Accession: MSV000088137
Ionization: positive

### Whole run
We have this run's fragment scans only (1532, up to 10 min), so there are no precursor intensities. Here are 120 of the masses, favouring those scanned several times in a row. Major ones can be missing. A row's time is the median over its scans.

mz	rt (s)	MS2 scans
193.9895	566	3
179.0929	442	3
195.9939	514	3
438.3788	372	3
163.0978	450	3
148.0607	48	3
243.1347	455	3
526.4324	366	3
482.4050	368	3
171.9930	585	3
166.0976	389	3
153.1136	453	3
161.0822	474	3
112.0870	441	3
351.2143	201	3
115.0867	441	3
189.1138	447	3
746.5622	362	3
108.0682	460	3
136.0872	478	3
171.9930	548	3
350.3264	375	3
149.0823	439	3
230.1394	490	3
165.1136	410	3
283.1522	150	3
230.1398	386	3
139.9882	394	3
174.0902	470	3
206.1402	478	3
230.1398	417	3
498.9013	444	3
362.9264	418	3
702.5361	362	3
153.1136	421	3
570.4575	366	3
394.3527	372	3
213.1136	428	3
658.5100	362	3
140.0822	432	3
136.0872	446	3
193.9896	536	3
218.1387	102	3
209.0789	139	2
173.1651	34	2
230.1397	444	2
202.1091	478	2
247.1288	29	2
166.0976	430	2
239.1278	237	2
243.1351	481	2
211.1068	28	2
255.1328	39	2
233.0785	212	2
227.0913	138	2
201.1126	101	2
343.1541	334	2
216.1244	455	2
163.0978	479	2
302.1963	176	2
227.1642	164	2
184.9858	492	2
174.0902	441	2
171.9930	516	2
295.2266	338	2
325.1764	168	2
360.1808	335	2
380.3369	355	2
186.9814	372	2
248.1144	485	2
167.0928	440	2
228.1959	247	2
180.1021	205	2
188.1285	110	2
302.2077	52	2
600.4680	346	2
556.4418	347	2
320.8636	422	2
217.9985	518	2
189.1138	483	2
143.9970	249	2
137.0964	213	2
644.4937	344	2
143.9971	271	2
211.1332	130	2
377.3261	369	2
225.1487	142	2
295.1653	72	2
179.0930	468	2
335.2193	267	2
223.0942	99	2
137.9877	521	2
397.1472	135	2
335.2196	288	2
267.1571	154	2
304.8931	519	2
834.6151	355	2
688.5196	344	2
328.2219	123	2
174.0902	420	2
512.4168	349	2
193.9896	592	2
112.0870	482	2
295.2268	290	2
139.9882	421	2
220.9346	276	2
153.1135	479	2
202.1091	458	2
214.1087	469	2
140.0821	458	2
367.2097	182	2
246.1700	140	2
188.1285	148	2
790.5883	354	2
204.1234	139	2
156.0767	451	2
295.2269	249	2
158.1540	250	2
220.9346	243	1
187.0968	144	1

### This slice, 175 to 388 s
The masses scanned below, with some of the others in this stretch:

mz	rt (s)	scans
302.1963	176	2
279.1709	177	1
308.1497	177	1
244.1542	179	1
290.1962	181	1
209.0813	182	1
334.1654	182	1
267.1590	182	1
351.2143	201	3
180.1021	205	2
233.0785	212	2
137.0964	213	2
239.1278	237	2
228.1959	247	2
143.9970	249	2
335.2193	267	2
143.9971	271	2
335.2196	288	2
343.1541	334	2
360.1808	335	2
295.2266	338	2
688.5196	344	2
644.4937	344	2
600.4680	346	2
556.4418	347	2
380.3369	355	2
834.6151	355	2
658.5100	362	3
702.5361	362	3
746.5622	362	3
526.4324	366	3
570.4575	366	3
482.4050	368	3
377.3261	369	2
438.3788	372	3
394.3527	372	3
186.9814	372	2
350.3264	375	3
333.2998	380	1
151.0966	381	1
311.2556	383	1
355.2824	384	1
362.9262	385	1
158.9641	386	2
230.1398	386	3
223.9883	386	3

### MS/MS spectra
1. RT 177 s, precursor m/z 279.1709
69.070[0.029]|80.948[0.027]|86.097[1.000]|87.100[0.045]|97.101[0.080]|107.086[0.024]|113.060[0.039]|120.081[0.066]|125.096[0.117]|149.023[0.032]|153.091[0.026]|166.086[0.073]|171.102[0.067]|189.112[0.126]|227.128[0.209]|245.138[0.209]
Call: Assigned ions: 125.096 C8H13O+, 86.097 C5H12N+. Likely formula C15H22N2O3 ([M+H]+, ion C15H23N2O3+).
Ranked candidates for C15H22N2O3 [M+H]+:
- H-Leu-Phe-OH, CC(C)CC(N)C(=O)NC(Cc1ccccc1)C(=O)O (0.06)
- H-Ile-Phe, CCC(C)C(N)C(=O)NC(Cc1ccccc1)C(=O)O (0.04)
- none of these (0.90)

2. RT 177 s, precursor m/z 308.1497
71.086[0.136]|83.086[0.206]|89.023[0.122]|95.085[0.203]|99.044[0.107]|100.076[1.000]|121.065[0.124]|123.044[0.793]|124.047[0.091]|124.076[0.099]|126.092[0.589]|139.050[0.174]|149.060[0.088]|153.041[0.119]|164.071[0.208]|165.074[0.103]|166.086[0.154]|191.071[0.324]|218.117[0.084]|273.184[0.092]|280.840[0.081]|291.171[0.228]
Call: Fragment formulas: 191.071 C11H11O3+, 164.071 C9H10NO2+, 126.092 C7H12NO+, 123.044 C7H7O2+, 100.076 C5H10NO+, 83.086 C6H11+. The ion is C16H22NO5+.

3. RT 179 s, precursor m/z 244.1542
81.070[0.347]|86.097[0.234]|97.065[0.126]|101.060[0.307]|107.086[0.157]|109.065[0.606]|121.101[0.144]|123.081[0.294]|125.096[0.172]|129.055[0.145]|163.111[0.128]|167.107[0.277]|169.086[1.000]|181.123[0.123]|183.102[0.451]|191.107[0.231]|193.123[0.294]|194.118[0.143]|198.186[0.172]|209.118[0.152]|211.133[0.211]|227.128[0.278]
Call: Fragments: 183.102 C10H15O3+, 169.086 C9H13O3+, 109.065 C7H9O+, 81.070 C6H9+. The ion is C12H22NO4+.

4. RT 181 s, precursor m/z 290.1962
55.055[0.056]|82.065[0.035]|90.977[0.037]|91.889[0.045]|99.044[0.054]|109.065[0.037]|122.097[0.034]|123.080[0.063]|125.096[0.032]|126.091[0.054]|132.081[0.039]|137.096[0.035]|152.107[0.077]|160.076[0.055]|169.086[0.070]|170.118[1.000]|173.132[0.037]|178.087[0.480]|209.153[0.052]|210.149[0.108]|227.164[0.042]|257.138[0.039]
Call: Assigned product ions: 210.149 C12H20NO2+, 170.118 C9H16NO2+, 152.107 C9H14NO+. Likely formula C14H27NO5 ([M+H]+, ion C14H28NO5+).

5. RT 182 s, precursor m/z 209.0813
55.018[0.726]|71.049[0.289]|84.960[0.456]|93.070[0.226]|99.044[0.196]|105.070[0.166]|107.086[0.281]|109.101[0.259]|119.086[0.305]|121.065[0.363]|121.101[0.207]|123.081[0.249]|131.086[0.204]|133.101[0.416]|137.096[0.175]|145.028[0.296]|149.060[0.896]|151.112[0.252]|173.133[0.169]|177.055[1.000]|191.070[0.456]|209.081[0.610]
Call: Assigned ions: 177.055 C10H9O3+, 149.060 C9H9O2+, 55.018 C3H3O+. Precursor ion composition C11H13O4+; no structure assigned.

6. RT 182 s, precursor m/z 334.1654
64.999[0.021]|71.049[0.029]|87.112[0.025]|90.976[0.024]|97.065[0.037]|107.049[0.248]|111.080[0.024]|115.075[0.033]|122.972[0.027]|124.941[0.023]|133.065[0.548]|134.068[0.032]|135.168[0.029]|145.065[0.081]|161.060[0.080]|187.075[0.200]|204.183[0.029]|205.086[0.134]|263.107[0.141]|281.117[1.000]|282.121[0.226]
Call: Assigned product ions: 281.117 C18H17O3+, 133.065 C9H9O+. Likely formula C18H20O5 ([M+NH4]+, ion C18H24NO5+).

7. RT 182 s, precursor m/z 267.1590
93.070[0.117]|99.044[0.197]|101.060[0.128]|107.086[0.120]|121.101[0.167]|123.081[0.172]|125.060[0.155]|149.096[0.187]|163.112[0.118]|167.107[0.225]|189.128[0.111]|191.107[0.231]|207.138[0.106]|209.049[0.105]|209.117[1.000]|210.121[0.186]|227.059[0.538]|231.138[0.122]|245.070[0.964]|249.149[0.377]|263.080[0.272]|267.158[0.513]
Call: Assigned ions: 249.149 C15H21O3+, 209.117 C12H17O3+, 191.107 C12H15O2+, 167.107 C10H15O2+. The ion is C15H23O4+.

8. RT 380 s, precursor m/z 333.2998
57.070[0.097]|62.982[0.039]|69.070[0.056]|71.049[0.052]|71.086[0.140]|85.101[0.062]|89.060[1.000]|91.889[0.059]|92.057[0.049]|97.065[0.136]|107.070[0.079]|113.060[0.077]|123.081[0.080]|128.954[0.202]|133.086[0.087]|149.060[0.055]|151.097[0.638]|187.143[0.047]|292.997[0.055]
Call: [M+H]+ of C19H40O4; a weak lead is 2-[2-(2-tridecoxyethoxy)ethoxy]ethanol, CCCCCCCCCCCCCOCCOCCOCCO or something close to it. Likely class: Organooxygen compounds.

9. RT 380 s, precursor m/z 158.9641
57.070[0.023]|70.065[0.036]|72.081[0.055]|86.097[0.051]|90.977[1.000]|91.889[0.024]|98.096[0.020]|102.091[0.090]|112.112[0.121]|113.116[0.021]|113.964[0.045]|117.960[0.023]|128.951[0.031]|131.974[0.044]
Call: No confident match or formula.

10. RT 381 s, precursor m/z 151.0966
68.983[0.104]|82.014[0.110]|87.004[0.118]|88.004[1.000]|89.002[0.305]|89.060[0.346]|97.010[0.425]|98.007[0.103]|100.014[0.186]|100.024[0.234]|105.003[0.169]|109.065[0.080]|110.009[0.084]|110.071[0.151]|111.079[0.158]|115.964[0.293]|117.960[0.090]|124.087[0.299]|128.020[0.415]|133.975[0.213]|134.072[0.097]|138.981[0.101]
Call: Ion formula probably C6H15O4+. Some main peaks are unassigned, so the spectrum may be mixed.

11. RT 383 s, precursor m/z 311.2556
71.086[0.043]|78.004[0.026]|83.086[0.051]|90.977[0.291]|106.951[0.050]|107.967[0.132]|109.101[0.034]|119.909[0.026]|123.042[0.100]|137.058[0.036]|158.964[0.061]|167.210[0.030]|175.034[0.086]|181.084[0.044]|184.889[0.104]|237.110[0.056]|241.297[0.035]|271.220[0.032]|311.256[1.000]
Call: The ion is C17H36NaO3+. This ion alone may not settle the call.

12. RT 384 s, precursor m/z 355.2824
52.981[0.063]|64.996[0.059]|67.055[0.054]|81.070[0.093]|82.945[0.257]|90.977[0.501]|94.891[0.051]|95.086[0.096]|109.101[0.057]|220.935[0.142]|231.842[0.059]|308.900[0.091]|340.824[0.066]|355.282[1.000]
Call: Comes out with scan 8, and the two masses fit one molecule, C19H40O4, as [M+H]+ there and [M+Na]+ here. That would make the ion C19H40NaO4+.

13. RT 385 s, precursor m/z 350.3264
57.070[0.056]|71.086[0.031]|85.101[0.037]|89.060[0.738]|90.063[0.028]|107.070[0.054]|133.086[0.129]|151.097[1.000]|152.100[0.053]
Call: Peaks explained: 151.097 C6H15O4+, 57.070 C4H9+. [M+NH4]+ of C19H40O4; a weak lead is 2-[2-(2-tridecoxyethoxy)ethoxy]ethanol, CCCCCCCCCCCCCOCCOCCOCCO or something close to it.

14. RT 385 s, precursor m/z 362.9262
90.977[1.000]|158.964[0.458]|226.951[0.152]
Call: Likely salt cluster ion.

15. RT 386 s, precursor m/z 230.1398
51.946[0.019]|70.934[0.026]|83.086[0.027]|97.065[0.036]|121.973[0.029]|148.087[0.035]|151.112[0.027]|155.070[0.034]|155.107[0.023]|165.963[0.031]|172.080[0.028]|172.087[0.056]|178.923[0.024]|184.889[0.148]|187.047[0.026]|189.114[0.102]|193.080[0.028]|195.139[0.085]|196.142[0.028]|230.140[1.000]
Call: Ion formula probably C12H16N5+. This spectrum alone may not be enough to confirm it.

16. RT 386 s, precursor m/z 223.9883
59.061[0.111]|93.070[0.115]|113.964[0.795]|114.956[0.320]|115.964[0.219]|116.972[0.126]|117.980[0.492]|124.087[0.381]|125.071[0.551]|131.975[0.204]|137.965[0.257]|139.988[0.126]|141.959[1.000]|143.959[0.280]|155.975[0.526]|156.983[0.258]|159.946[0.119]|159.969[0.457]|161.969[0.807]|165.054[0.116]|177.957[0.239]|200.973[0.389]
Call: Likely inorganic or metal-containing ion.

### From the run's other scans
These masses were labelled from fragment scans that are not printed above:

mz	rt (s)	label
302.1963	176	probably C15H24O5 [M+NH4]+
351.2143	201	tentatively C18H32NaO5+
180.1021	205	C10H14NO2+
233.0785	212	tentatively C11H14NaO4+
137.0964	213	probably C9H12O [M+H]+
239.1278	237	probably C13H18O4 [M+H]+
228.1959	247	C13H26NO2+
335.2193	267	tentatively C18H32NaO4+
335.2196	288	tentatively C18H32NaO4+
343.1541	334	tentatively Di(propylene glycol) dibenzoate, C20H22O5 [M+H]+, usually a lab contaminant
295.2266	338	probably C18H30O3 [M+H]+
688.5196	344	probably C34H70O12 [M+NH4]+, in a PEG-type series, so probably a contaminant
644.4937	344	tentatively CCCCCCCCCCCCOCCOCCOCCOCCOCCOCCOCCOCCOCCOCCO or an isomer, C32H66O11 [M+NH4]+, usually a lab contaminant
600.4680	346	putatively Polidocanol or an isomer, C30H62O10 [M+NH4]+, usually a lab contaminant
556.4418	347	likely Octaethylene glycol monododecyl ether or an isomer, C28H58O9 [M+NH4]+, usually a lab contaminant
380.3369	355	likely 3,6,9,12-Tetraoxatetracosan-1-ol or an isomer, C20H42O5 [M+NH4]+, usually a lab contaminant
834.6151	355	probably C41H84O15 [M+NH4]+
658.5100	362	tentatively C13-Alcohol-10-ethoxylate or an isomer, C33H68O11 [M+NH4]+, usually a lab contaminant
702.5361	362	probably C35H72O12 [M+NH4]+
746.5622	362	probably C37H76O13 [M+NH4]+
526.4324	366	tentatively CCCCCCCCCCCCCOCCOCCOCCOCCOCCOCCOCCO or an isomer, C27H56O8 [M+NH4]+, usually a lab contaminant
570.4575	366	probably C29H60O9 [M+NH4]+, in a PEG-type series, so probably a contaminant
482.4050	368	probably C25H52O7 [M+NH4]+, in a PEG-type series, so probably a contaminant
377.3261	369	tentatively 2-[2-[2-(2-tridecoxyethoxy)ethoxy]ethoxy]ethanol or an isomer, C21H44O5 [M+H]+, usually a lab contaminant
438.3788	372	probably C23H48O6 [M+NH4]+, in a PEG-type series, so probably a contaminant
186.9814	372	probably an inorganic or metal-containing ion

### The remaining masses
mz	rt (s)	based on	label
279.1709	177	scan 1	probably C15H22N2O3 [M+H]+
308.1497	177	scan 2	C16H22NO5+
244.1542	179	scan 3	C12H22NO4+
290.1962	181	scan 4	probably C14H27NO5 [M+H]+
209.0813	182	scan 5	C11H13O4+
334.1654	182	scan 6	probably C18H20O5 [M+NH4]+
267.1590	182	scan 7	C15H23O4+
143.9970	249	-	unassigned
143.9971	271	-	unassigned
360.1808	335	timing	probably [M+NH4]+ of the molecule that gives 343.1541 (tentatively Di(propylene glycol) dibenzoate), usually a lab contaminant
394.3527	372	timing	probably [M+NH4]+ of the molecule that gives 377.3261 (C21H44O5), usually a lab contaminant
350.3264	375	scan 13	tentatively 2-[2-(2-tridecoxyethoxy)ethoxy]ethanol or an isomer, C19H40O4 [M+NH4]+, usually a lab contaminant
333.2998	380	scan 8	tentatively 2-[2-(2-tridecoxyethoxy)ethoxy]ethanol or an isomer, C19H40O4 [M+H]+, usually a lab contaminant
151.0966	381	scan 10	tentatively C6H15O4+ (the spectrum may be mixed)
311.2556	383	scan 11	probably C17H36NaO3+
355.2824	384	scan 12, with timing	probably [M+Na]+ of the molecule that gives 333.2998 (tentatively 2-[2-(2-tridecoxyethoxy)ethoxy]ethanol or an isomer), usually a lab contaminant
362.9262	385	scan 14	probably a salt cluster ion
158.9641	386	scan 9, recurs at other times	unassigned (perhaps background, or a peak's tail)
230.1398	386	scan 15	tentatively C12H16N5+
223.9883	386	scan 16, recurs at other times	probably an inorganic or metal-containing ion (perhaps background, or a peak's tail)

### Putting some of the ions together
- At 334 s, 2 masses probably come from one molecule, tentatively Di(propylene glycol) dibenzoate (C20H22O5), usually a lab contaminant: 343.1541 [M+H]+ and 360.1808 [M+NH4]+.
- At 369 s, 2 masses probably come from one molecule, tentatively 2-[2-[2-(2-tridecoxyethoxy)ethoxy]ethoxy]ethanol or an isomer (C21H44O5), usually a lab contaminant: 377.3261 [M+H]+ and 394.3527 [M+NH4]+.
- At 380 s, 2 masses probably come from one molecule, tentatively 2-[2-(2-tridecoxyethoxy)ethoxy]ethanol or an isomer (C19H40O4), usually a lab contaminant: 333.2998 [M+H]+ and 355.2824 [M+Na]+.